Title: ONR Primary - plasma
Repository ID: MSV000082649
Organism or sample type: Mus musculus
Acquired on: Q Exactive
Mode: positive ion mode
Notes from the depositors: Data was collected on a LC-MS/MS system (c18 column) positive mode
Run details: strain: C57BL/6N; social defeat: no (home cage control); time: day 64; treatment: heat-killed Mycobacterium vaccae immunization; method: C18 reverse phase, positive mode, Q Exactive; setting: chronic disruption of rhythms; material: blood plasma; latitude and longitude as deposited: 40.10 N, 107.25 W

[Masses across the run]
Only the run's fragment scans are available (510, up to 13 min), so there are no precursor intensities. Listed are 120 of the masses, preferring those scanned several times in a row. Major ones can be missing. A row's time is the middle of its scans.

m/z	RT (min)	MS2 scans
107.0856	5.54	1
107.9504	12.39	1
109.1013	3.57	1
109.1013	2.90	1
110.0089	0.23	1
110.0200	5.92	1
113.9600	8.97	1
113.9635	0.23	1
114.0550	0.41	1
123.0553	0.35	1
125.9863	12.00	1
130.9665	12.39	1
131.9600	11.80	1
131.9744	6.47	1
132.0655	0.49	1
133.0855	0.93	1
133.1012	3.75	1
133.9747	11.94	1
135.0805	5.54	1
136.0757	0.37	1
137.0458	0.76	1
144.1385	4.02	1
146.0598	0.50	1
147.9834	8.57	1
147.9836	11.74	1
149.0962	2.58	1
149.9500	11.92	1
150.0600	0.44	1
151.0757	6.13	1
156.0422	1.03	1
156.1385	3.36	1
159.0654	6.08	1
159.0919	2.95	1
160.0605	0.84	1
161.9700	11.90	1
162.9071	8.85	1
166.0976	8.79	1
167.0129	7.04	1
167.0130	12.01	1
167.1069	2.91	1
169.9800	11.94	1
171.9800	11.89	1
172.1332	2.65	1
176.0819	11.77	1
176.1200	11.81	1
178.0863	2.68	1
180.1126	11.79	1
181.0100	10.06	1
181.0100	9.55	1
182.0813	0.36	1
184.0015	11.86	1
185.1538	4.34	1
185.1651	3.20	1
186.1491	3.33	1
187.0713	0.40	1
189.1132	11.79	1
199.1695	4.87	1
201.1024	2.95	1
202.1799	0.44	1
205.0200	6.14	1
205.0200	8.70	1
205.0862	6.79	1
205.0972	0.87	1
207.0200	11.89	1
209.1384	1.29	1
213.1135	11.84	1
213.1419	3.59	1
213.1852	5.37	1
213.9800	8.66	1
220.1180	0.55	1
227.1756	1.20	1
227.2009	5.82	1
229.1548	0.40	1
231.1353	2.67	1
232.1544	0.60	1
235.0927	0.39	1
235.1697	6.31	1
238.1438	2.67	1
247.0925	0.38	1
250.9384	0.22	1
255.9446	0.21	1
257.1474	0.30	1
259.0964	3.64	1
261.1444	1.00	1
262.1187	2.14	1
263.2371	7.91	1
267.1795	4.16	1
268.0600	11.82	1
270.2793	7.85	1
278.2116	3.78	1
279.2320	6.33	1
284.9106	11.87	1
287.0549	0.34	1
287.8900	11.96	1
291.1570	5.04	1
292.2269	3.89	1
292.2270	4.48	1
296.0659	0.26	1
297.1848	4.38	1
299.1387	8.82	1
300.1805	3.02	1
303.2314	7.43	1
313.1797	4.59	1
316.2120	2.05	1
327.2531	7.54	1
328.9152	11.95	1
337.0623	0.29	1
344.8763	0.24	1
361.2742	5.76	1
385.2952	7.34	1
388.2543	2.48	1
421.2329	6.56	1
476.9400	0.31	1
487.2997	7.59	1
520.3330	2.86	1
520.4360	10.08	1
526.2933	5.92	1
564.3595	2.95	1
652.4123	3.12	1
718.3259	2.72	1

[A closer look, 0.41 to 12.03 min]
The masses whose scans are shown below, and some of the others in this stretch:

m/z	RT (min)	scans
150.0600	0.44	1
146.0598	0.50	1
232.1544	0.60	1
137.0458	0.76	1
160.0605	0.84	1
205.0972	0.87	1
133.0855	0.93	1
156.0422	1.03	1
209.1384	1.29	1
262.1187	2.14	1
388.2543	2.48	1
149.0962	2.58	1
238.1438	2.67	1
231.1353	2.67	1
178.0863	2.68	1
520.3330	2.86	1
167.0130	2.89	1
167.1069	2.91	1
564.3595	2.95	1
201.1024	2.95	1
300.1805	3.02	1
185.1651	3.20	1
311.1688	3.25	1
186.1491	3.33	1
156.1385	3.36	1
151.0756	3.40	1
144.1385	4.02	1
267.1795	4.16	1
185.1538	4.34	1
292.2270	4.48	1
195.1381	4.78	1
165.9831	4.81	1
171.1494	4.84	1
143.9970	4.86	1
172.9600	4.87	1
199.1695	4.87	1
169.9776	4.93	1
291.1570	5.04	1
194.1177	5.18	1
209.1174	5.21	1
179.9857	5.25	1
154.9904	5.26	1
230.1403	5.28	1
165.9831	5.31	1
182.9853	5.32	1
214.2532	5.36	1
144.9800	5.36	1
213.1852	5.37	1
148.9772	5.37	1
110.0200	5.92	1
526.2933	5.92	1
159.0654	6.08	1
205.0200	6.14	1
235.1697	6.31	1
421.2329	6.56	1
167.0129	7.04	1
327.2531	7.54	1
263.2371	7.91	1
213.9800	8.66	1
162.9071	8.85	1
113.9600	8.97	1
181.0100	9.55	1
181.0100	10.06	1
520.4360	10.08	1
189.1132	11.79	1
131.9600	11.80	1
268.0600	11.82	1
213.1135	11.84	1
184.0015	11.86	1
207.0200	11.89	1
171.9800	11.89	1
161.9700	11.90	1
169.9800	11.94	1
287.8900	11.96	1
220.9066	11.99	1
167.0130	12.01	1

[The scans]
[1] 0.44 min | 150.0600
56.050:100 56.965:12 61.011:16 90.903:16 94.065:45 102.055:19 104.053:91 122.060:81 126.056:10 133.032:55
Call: Low-mass fragments fit 102.055 C4H8NO2+, 56.050 C3H6N+. No confident formula. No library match.

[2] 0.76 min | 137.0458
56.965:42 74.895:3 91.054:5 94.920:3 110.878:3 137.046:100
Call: Best ion formula, uncertain: C5H5N4O+.

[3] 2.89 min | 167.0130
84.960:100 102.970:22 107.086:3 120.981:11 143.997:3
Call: Reads as inorganic or metal-containing ion. Estimated probability 0.80.

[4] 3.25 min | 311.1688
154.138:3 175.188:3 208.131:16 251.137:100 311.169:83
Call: Best ion formula, uncertain: C12H24N4NaO4+. Estimated probability 0.50.
Peak assignments:
  311.169 = precursor
  251.137 = C11H20N2NaO3+ loss of CH4N2O
  208.131 = C10H19NNaO2+ loss of C2H5N3O2

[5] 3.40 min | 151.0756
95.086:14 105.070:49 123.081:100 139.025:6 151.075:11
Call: Ion C9H11O2+, likely [M+H]+ of C9H10O2; structure open. Estimated probability 0.81.
Peak assignments:
  151.075 = precursor
  123.081 = C8H11O+ loss of CO
  105.070 = C8H9+ loss of CH2O2
  95.086 = C7H11+ loss of C2O2
Chance of each structure for C9H10O2 [M+H]+:
  0.11 3-methyl-5,6-dihydro-4H-1-benzofuran-2-one, CC1=C2CCCC=C2OC1=O
  0.04 3-oxotricyclo[3.3.0.02,8]octane-1-carbaldehyde, O=CC12C3CCC1C2C(=O)C3
  0.03 3-(3-methyl-2-oxocyclopent-3-en-1-ylidene)propanal, CC1=CCC(=CCC=O)C1=O
  0.82 not listed

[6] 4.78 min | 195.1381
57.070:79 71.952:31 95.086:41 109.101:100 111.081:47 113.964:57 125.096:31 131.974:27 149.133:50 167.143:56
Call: Ion C12H19O2+, likely [M+H]+ of C12H18O2; structure open. Estimated probability 0.73.
Peak assignments:
  167.143 = C11H19O+ loss of CO
  149.133 = C11H17+ loss of CH2O2
  125.096 = C8H13O+ loss of C4H6O
  111.081 = C7H11O+ loss of C5H8O
  109.101 = C8H13+ loss of C4H6O2
  95.086 = C7H11+ loss of C5H8O2
  57.070 = C4H9+ loss of C8H10O2

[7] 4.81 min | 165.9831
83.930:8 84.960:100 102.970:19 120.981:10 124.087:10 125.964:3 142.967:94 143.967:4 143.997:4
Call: Reads as inorganic or metal-containing ion. Estimated probability 0.80.

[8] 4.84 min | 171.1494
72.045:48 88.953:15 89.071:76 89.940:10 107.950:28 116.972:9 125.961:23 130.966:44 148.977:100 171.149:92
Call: Best ion formula, uncertain: C9H19N2O+.

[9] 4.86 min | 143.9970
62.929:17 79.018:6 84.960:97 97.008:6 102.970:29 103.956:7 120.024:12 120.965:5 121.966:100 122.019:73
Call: Reads as inorganic or metal-containing ion. This scan alone may not settle the call. Estimated probability 0.78.

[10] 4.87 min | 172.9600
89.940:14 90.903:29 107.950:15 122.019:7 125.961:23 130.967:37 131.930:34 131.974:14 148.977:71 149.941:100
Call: Reads as inorganic or metal-containing ion. Estimated probability 0.80.

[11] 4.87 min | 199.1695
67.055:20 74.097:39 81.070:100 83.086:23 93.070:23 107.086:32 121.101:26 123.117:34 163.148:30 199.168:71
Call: Ion C12H23O2+, likely [M+H]+ of C12H22O2; structure open. Estimated probability 0.87.
Peak assignments:
  199.168 = precursor
  163.148 = C12H19+ loss of 2 H2O
  123.117 = C9H15+ loss of C3H8O2
  121.101 = C9H13+
  107.086 = C8H11+
  93.070 = C7H9+
  83.086 = C6H11+ loss of C6H12O2
  81.070 = C6H9+ loss of C6H14O2
  67.055 = C5H7+ loss of C7H16O2

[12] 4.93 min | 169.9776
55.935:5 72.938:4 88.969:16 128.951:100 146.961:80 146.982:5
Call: Reads as inorganic or metal-containing ion. Estimated probability 0.80.

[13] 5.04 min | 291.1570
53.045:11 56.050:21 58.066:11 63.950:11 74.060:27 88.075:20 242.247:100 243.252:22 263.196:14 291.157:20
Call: Low-mass fragments fit 88.075 C4H10NO+, 74.060 C3H8NO+, 58.066 C3H8N+, 56.050 C3H6N+. No confident formula. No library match.

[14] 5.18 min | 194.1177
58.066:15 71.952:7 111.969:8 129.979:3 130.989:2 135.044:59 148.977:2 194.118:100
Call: Tentatively (4-carboxyphenyl)methyl-trimethylazanium, C[N+](C)(C)Cc1ccc(C(=O)O)cc1 (C11H16NO2, [M]+). Estimated probability 0.57.
Peak assignments:
  194.118 = precursor
  135.044 = C8H7O2+ loss of C3H9N
  58.066 = C3H8N+ loss of C8H8O2
Chance of each structure for C11H16NO2 [M]+:
  0.57 (4-carboxyphenyl)methyl-trimethylazanium, C[N+](C)(C)Cc1ccc(C(=O)O)cc1
  0.06 (3-carboxyphenyl)methyl-trimethylazanium, C[N+](C)(C)Cc1cccc(C(=O)O)c1
  0.37 not listed

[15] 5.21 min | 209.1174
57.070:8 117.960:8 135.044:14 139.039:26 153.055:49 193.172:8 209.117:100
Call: Ion C12H17O3+, likely [M+H]+ of C12H16O3; structure open. Estimated probability 0.72.
Peak assignments:
  209.117 = precursor
  153.055 = C8H9O3+ loss of C4H8
  139.039 = C7H7O3+ loss of C5H10
  135.044 = C8H7O2+ loss of C4H10O
  57.070 = C4H9+ loss of C8H8O3

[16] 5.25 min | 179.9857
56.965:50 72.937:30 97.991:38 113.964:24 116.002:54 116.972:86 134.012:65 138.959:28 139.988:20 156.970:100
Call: Reads as inorganic or metal-containing ion. Estimated probability 0.80.

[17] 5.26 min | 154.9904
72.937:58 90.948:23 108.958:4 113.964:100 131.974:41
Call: Reads as inorganic or metal-containing ion. Estimated probability 0.80.

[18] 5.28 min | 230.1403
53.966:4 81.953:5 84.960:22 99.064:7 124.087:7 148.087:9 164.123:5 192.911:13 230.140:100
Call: Low-mass fragments fit 148.087 C8H10N3+, 124.087 C6H10N3+. No confident formula. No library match.

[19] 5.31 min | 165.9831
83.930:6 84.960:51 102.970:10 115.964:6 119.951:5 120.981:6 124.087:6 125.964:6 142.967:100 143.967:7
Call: Reads as inorganic or metal-containing ion. Estimated probability 0.80.

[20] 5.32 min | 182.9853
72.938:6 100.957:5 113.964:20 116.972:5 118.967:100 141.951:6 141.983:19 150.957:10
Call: Reads as inorganic or metal-containing ion. Estimated probability 0.80.

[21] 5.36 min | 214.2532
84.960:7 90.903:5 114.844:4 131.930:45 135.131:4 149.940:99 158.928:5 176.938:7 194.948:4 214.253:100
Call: Best ion formula, uncertain: C14H32N+. Some main peaks are unassigned, so the spectrum may be mixed.

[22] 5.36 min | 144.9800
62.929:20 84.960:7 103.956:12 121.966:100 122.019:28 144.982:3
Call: Reads as inorganic or metal-containing ion. Estimated probability 0.80.

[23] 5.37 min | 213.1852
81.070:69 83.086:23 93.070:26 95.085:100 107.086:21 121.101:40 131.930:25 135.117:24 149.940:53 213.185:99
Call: Ion C13H25O2+, likely [M+H]+ of C13H24O2; structure open. Estimated probability 0.86.
Peak assignments:
  213.185 = precursor
  135.117 = C10H15+
  107.086 = C8H11+
  95.085 = C7H11+ loss of C6H14O2
  93.070 = C7H9+
  83.086 = C6H11+ loss of C7H14O2
  81.070 = C6H9+ loss of C7H16O2

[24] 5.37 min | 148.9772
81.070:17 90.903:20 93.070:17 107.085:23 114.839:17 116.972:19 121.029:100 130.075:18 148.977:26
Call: Reads as iron adduct ion (FeC2H7NO3+). This scan alone may not settle the call. Estimated probability 0.92.

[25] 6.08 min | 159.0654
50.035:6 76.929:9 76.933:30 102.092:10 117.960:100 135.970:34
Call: Reads as inorganic or metal-containing ion. Estimated probability 0.80.

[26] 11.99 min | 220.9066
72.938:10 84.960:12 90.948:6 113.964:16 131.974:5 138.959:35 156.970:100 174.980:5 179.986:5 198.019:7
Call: Reads as inorganic or metal-containing ion. Estimated probability 0.80.

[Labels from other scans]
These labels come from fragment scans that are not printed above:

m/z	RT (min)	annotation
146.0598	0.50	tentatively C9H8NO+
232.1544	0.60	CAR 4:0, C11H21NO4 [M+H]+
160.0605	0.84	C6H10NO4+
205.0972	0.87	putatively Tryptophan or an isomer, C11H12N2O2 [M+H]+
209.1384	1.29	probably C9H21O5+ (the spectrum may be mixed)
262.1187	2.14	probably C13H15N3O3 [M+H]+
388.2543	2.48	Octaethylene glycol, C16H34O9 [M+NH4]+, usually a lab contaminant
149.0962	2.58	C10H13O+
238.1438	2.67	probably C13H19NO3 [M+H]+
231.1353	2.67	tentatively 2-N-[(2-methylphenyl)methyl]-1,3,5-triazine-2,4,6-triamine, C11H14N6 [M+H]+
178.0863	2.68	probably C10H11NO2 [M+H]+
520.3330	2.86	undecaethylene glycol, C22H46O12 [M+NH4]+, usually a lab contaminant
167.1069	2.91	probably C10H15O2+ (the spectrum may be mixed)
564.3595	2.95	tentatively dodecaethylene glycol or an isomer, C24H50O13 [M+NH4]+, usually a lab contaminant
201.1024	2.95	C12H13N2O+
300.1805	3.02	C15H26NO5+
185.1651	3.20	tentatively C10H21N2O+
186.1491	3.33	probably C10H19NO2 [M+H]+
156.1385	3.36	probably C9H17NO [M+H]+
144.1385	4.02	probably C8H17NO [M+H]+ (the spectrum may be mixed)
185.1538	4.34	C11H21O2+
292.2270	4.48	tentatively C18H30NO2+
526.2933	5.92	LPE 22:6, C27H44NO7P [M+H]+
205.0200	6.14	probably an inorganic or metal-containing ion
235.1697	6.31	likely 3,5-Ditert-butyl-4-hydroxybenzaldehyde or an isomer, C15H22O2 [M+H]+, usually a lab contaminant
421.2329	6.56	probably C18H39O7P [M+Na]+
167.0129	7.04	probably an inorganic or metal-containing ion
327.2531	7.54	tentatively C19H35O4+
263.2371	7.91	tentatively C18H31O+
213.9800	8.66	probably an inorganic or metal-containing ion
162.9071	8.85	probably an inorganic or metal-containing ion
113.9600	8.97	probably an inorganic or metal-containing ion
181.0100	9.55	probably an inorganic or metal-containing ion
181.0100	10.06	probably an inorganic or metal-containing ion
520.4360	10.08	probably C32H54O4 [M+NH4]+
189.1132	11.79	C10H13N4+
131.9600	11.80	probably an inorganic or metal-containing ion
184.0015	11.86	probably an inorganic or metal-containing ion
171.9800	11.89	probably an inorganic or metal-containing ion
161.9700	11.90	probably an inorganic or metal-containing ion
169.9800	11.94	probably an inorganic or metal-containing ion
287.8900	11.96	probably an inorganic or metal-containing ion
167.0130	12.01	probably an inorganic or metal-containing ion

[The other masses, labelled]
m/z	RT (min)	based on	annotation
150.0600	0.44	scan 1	unlabelled
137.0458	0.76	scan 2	tentatively C5H5N4O+
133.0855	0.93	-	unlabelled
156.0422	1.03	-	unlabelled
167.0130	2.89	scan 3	probably an inorganic or metal-containing ion
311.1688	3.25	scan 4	tentatively C12H24N4NaO4+
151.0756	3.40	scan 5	probably C9H10O2 [M+H]+
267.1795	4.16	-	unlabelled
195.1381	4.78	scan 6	probably C12H18O2 [M+H]+
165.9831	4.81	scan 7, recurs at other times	probably an inorganic or metal-containing ion (perhaps background, or a peak's tail)
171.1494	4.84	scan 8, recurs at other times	tentatively C9H19N2O+ (perhaps background, or a peak's tail)
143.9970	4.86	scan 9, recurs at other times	probably an inorganic or metal-containing ion (perhaps background, or a peak's tail)
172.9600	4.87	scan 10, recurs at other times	probably an inorganic or metal-containing ion (perhaps background, or a peak's tail)
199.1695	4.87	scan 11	probably C12H22O2 [M+H]+
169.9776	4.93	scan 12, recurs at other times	probably an inorganic or metal-containing ion (perhaps background, or a peak's tail)
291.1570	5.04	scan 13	unlabelled
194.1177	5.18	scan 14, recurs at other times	tentatively (4-carboxyphenyl)methyl-trimethylazanium, C11H16NO2 [M]+, usually a lab contaminant (perhaps background, or a peak's tail)
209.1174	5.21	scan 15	probably C12H16O3 [M+H]+
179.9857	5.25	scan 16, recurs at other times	probably an inorganic or metal-containing ion (perhaps background, or a peak's tail)
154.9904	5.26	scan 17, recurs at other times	probably an inorganic or metal-containing ion (perhaps background, or a peak's tail)
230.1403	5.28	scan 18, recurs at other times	unlabelled (perhaps background, or a peak's tail)
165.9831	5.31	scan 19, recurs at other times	probably an inorganic or metal-containing ion (perhaps background, or a peak's tail)
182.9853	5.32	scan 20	probably an inorganic or metal-containing ion
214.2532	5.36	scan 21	tentatively C14H32N+ (the spectrum may be mixed)
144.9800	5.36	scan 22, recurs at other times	probably an inorganic or metal-containing ion (perhaps background, or a peak's tail)
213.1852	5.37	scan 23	probably C13H24O2 [M+H]+
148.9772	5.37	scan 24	probably an iron adduct ion
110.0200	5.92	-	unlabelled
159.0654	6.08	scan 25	probably an inorganic or metal-containing ion
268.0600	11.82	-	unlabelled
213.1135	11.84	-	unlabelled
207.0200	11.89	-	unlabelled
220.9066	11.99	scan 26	probably an inorganic or metal-containing ion